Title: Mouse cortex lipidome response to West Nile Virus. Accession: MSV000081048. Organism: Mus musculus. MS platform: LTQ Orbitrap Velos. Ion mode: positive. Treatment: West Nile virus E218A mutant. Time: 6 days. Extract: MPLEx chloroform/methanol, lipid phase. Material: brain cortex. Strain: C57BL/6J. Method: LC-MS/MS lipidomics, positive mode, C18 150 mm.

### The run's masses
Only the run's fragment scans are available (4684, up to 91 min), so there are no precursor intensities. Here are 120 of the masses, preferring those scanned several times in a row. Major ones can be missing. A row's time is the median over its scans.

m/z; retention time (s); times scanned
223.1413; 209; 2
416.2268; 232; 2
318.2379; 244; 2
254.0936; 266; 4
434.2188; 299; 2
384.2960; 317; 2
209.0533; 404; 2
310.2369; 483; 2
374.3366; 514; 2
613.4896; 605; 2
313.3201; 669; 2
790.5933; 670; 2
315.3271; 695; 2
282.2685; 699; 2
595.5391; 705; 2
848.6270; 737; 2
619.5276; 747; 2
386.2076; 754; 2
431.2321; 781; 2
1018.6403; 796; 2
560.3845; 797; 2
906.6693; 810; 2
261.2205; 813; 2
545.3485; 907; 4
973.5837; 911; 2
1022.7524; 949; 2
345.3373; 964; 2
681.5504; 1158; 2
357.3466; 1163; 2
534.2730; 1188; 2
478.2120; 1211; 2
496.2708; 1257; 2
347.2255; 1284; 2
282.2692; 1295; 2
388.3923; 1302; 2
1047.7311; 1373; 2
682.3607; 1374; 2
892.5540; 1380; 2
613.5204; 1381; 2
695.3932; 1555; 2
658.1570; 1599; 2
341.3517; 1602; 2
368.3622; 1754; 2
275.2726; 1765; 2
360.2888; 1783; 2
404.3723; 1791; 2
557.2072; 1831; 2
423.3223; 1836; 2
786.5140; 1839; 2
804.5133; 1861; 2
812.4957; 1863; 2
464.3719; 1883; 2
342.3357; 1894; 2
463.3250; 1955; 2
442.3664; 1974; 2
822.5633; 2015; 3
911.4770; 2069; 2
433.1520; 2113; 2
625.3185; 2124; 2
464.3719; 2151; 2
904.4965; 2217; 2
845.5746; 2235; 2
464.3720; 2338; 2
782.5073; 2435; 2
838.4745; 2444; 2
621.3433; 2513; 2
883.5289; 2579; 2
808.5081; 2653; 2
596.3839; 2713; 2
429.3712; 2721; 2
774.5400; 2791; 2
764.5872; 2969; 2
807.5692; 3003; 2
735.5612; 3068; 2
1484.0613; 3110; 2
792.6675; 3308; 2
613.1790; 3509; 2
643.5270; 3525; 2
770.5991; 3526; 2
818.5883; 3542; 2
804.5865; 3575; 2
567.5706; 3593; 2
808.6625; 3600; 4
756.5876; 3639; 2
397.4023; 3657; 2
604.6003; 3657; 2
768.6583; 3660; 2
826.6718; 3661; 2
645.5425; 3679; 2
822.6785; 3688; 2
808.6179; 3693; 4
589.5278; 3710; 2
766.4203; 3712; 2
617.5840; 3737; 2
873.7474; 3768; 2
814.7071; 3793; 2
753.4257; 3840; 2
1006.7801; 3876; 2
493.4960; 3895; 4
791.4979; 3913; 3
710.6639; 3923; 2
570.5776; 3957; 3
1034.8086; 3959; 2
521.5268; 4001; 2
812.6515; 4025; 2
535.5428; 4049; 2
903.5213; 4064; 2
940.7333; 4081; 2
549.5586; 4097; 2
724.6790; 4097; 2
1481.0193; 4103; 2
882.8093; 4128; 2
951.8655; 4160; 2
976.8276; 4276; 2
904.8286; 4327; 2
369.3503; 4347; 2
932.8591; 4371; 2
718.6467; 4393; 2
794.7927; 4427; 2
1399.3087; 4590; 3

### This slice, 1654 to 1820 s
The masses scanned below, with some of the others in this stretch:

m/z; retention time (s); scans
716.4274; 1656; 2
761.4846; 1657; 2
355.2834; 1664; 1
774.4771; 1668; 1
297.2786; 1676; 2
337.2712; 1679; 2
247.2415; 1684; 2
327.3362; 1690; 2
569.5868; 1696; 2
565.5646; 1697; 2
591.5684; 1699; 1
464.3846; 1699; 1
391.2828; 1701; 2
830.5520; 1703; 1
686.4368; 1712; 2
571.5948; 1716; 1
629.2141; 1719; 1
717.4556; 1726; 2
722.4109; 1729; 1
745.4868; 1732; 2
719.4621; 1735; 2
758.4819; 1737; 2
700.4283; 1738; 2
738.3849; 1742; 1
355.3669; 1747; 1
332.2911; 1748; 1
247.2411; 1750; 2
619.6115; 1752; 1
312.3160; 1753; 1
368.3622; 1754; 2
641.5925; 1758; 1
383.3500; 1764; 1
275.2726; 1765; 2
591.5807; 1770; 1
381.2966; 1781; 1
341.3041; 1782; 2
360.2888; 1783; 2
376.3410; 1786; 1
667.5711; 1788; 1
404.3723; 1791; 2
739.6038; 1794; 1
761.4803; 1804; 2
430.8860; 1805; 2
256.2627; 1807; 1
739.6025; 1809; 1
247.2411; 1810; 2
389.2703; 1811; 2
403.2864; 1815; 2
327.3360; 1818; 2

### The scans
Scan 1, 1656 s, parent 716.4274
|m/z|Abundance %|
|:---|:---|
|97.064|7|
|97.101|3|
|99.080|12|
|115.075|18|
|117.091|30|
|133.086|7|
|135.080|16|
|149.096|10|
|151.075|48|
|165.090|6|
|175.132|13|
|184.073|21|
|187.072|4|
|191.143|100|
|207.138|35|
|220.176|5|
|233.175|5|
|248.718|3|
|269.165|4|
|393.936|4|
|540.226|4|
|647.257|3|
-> Best ion formula, uncertain: C42H58N3O7+.
Chance of each structure for C42H57N3O7 [M+H]+: 0.16 Cc1cc(C(C)(C)C)c(O)c(C)c1Cn1c(=O)n(Cc2c(C)cc(C(C)(C)C)c(O)c2C)c(=O)n(Cc2c(C)c(O)c(C(C)(C)C)c(O)c2C)c1=O (in silico) | 0.84 not listed
Peak assignments: 97.064 C6H9O+ | 99.080 C6H11O+ | 115.075 C6H11O2+ | 117.091 C6H13O2+ | 135.080 C9H11O+ | 149.096 C10H13O+ | 151.075 C9H11O2+ | 165.090 C10H13O2+ | 175.132 C9H19O3+ | 191.143 C13H19O+ | 207.138 C13H19O2+ | 233.175 C12H25O4+ | 269.165 C17H21N2O+

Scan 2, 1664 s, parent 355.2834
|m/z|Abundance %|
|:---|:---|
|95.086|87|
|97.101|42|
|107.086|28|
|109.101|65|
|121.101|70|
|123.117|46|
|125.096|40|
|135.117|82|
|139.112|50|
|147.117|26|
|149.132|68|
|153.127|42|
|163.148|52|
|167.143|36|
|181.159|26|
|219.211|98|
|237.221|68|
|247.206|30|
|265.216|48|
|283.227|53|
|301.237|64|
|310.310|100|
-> Composition C21H39O4+; not identified further.
Chance of each structure for C21H38O4 [M+H]+: 0.25 1,6-dioxacyclotricosane-7,23-dione, O=C1CCCCCCCCCCCCCCCC(=O)OCCCCO1 | 0.75 not listed
Peak assignments: 95.086 C7H11+ | 97.101 C7H13+ | 107.086 C8H11+ | 109.101 C8H13+ | 121.101 C9H13+ | 123.117 C9H15+ | 125.096 C8H13O+ | 135.117 C10H15+ | 139.112 C9H15O+ | 147.117 C11H15+ | 149.132 C11H17+ | 153.127 C10H17O+ | 163.148 C12H19+ | 167.143 C11H19O+ | 181.159 C12H21O+ | 219.211 C16H27+ | 237.221 C16H29O+ | 265.216 C17H29O2+ | 283.227 C17H31O3+ | 301.237 C17H33O4+

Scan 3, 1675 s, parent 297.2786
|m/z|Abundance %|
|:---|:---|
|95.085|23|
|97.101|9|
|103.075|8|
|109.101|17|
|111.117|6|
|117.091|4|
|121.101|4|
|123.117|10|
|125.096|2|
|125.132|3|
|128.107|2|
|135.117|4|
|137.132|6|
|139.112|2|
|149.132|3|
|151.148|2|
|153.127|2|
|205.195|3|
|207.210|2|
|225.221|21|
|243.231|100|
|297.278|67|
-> Best ion formula, uncertain: C19H37O2+.
Chance of each structure for C19H36O2 [M+H]+: 0.27 cyclobutyl pentadecanoate, CCCCCCCCCCCCCCC(=O)OC1CCC1 | 0.73 not listed
Peak assignments: 95.085 C7H11+ | 97.101 C7H13+ | 103.075 C5H11O2+ | 109.101 C8H13+ | 111.117 C8H15+ | 123.117 C9H15+ | 137.132 C10H17+ | 225.221 C15H29O+ | 243.231 C15H31O2+ | 297.278 C19H37O2+ (precursor)

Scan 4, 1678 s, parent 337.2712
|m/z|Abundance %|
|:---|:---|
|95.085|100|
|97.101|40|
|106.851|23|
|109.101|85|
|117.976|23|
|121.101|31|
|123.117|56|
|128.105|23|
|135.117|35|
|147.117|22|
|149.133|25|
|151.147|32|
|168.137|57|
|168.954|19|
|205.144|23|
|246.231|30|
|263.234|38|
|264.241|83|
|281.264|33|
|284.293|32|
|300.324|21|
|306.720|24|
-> By mass alone: 151.147 C11H19+, 135.117 C10H15+, 123.117 C9H15+, 121.101 C9H13+, 109.101 C8H13+, 97.101 C7H13+, 95.085 C7H11+.

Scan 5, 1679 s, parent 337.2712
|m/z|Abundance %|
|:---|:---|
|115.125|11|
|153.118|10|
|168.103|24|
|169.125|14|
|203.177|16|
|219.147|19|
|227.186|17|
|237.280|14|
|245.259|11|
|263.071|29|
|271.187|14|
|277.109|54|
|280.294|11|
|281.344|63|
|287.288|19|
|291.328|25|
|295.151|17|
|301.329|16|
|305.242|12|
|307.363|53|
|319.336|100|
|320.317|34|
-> Unassigned.

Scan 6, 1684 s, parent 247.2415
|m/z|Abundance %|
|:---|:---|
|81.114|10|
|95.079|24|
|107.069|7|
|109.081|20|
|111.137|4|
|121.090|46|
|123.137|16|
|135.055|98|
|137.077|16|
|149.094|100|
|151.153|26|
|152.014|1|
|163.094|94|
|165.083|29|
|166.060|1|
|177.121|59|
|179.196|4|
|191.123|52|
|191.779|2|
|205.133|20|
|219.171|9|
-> Composition C18H31+; not identified further. This scan alone may not settle the call. Much of the strong signal is not assigned to this ion.

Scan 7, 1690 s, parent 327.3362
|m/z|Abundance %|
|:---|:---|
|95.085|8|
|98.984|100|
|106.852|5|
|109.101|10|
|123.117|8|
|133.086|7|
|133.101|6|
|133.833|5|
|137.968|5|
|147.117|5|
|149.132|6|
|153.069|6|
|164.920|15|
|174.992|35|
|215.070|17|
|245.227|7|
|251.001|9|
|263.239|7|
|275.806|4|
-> By mass alone: 123.117 C9H15+, 109.101 C8H13+, 95.085 C7H11+.

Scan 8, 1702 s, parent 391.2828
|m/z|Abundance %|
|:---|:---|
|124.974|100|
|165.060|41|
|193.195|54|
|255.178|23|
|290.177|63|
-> Best ion formula, uncertain: C24H39O4+.

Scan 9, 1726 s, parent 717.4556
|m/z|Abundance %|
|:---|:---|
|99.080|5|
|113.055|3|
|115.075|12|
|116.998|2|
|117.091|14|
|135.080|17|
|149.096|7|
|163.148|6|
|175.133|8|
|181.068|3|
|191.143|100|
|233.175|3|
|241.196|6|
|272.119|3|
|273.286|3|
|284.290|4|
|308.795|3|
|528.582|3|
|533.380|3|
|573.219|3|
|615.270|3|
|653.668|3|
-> [M+NH4]+ of C42H57N3O6, probably Antioxidant TH-1790, Cc1cc(C(C)(C)C)c(O)c(C)c1Cn1c(=O)n(Cc2c(C)cc(C(C)(C)C)c(O)c2C)c(=O)n(Cc2c(C)cc(C(C)(C)C)c(O)c2C)c1=O.
Chance of each structure for C42H57N3O6 [M+NH4]+: 0.77 Antioxidant TH-1790, Cc1cc(C(C)(C)C)c(O)c(C)c1Cn1c(=O)n(Cc2c(C)cc(C(C)(C)C)c(O)c2C)c(=O)n(Cc2c(C)cc(C(C)(C)C)c(O)c2C)c1=O | 0.23 not listed
Peak assignments: 99.080 C6H11O+ | 115.075 C6H11O2+ | 117.091 C6H13O2+ | 135.080 C9H11O+ | 149.096 C10H13O+ | 163.148 C12H19+ | 175.133 C9H19O3+ | 191.143 C13H19O+ (*Cc1c(C)cc(C(C)(C)C)c(O)c1C)

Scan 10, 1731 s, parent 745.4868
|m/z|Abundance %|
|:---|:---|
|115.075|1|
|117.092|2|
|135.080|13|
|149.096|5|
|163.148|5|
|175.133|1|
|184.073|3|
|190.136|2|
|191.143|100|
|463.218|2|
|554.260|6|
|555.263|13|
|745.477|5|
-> Formula candidates: C43H69O10+, score 0.45. By mass alone: 149.096 C10H13O+.

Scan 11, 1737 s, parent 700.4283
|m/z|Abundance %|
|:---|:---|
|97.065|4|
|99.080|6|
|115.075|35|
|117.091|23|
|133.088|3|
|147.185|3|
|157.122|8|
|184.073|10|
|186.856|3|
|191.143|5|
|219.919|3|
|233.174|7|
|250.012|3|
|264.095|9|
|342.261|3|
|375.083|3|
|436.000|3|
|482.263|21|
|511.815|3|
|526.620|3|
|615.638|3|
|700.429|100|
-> Ion C42H58N3O6+, likely [M+H]+ of C42H57N3O6; structure open. Class: Benzene and substituted derivatives. This ion alone may not settle the call.
Peak assignments: 97.065 C6H9O+ | 99.080 C6H11O+ | 115.075 C6H11O2+ | 117.091 C6H13O2+ | 157.122 C9H17O2+ | 191.143 C13H19O+ | 233.174 C12H25O4+ | 264.095 C21H12+• | 482.263 C27H36N3O5+ | 700.429 C42H58N3O6+ (precursor)

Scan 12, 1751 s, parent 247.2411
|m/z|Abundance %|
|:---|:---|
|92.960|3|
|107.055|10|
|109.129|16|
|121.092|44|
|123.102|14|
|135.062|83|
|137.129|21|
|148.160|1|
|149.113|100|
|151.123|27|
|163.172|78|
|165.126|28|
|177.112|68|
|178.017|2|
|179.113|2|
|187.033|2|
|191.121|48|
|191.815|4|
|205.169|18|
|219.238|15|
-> Composition C18H31+; not identified further. This scan alone may not settle the call. Much of the strong signal is not assigned to this ion.

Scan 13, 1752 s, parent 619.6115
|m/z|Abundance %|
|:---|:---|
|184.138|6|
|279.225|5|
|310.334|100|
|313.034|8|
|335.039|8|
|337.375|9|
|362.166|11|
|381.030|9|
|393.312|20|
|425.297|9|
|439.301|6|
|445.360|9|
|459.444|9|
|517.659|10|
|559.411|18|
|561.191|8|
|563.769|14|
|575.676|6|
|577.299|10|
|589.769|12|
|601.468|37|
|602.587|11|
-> Best ion formula, uncertain: C40H79N2O2+.

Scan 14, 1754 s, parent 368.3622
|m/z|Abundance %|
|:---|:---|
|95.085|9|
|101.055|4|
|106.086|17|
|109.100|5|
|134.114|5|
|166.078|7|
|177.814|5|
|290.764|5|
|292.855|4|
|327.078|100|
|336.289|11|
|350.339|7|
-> By mass alone: 109.100 C8H13+, 106.086 C4H12NO2+, 95.085 C7H11+.

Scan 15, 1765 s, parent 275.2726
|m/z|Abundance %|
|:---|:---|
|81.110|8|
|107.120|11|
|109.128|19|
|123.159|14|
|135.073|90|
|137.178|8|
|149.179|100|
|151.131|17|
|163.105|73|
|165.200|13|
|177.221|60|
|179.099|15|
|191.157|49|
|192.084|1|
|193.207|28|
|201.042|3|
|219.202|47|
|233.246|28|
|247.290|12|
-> Composition C20H35+; not identified further. This scan alone may not settle the call. Much of the strong signal is not assigned to this ion.

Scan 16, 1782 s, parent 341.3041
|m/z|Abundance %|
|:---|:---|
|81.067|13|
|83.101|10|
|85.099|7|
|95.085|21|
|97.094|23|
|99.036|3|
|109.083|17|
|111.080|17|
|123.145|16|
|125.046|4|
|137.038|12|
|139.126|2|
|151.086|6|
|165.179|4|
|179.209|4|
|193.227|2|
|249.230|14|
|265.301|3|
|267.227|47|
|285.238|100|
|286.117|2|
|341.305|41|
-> Best ion formula, uncertain: C21H41O3+. Much of the strong signal is not assigned to this ion.

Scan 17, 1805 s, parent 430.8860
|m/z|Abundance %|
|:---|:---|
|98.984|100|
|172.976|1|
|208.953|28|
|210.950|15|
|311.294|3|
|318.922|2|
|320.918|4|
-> Likely inorganic or metal-containing ion.

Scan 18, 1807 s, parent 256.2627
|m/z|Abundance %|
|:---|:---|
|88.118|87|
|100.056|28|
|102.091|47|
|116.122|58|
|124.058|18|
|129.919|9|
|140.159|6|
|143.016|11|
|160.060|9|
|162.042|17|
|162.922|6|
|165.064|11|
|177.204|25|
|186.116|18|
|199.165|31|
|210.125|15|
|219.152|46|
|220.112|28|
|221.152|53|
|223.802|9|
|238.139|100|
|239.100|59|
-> Best ion formula, uncertain: C16H34NO+. Much of the strong signal is not assigned to this ion.

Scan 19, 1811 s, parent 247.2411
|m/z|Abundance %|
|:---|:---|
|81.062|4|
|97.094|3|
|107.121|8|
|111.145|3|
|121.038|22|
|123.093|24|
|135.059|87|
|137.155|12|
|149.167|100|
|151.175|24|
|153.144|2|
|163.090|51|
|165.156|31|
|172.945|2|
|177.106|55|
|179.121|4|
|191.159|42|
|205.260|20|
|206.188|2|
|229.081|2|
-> Composition C18H31+; not identified further. This scan alone may not settle the call. Much of the strong signal is not assigned to this ion.

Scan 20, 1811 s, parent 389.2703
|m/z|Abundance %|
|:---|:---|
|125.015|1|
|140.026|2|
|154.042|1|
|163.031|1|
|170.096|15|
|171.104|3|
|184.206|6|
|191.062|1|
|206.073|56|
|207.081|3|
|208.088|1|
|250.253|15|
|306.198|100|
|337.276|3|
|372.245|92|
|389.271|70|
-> Formula candidates: C24H38ClN2+, score 0.46. Neutral losses: NH3 to 372.245. By mass alone: 170.096 C12H12N+.

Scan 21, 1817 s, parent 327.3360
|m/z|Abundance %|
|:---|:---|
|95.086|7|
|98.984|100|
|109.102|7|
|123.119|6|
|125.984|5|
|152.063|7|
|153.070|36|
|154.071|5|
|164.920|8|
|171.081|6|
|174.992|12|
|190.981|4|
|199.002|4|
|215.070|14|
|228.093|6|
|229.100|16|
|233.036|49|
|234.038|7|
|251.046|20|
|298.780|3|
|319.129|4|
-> By mass alone: 109.102 C8H13+, 95.086 C7H11+.

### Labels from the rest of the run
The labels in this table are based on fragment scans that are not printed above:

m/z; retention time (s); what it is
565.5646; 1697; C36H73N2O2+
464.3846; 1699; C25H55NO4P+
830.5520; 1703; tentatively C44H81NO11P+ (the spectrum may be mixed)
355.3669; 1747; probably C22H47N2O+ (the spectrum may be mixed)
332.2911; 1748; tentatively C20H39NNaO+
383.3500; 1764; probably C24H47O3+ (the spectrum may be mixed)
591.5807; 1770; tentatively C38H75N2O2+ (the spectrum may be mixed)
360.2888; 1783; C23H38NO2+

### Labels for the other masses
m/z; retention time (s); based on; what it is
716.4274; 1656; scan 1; tentatively C42H58N3O7+
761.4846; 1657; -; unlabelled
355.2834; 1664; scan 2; C21H39O4+
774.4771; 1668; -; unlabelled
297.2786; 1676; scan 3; tentatively C19H37O2+
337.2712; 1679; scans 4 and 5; unlabelled
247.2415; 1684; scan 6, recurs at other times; probably C18H31+ (the spectrum may be mixed) (perhaps background, or a peak's tail)
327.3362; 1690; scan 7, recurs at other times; unlabelled (perhaps background, or a peak's tail)
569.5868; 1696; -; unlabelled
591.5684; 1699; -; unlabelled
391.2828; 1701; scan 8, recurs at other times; tentatively C24H39O4+ (perhaps background, or a peak's tail)
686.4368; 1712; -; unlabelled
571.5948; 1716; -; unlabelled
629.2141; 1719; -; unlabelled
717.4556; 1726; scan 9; likely Antioxidant TH-1790, C42H57N3O6 [M+NH4]+, usually a lab contaminant
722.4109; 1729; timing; probably [M+Na]+ of the molecule that gives 717.4556 (likely Antioxidant TH-1790), usually a lab contaminant
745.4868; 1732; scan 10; unlabelled
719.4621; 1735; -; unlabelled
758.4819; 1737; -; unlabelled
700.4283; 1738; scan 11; probably C42H57N3O6 [M+H]+
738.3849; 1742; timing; probably [M+K]+ of the molecule that gives 700.4283 (C42H57N3O6)
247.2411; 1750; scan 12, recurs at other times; probably C18H31+ (the spectrum may be mixed) (perhaps background, or a peak's tail)
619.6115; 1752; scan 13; tentatively C40H79N2O2+
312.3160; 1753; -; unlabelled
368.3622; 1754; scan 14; unlabelled
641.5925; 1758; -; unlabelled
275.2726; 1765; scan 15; probably C20H35+ (the spectrum may be mixed)
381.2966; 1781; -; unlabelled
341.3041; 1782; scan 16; tentatively C21H41O3+ (the spectrum may be mixed)
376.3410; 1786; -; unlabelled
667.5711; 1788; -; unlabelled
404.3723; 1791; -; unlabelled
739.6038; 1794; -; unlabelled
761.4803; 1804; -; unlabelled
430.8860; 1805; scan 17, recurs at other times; probably an inorganic or metal-containing ion (perhaps background, or a peak's tail)
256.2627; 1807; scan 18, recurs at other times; tentatively C16H34NO+ (the spectrum may be mixed) (perhaps background, or a peak's tail)
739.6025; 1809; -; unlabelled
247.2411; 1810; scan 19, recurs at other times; probably C18H31+ (the spectrum may be mixed) (perhaps background, or a peak's tail)
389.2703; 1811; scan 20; unlabelled
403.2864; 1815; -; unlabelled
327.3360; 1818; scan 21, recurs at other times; unlabelled (perhaps background, or a peak's tail)

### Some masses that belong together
- At 1726 s, 2 masses probably come from one molecule, likely Antioxidant TH-1790 (C42H57N3O6), usually a lab contaminant: 717.4556 [M+NH4]+ and 722.4109 [M+Na]+.
- At 1738 s, 2 masses probably come from one molecule, C42H57N3O6: 700.4283 [M+H]+ and 738.3849 [M+K]+.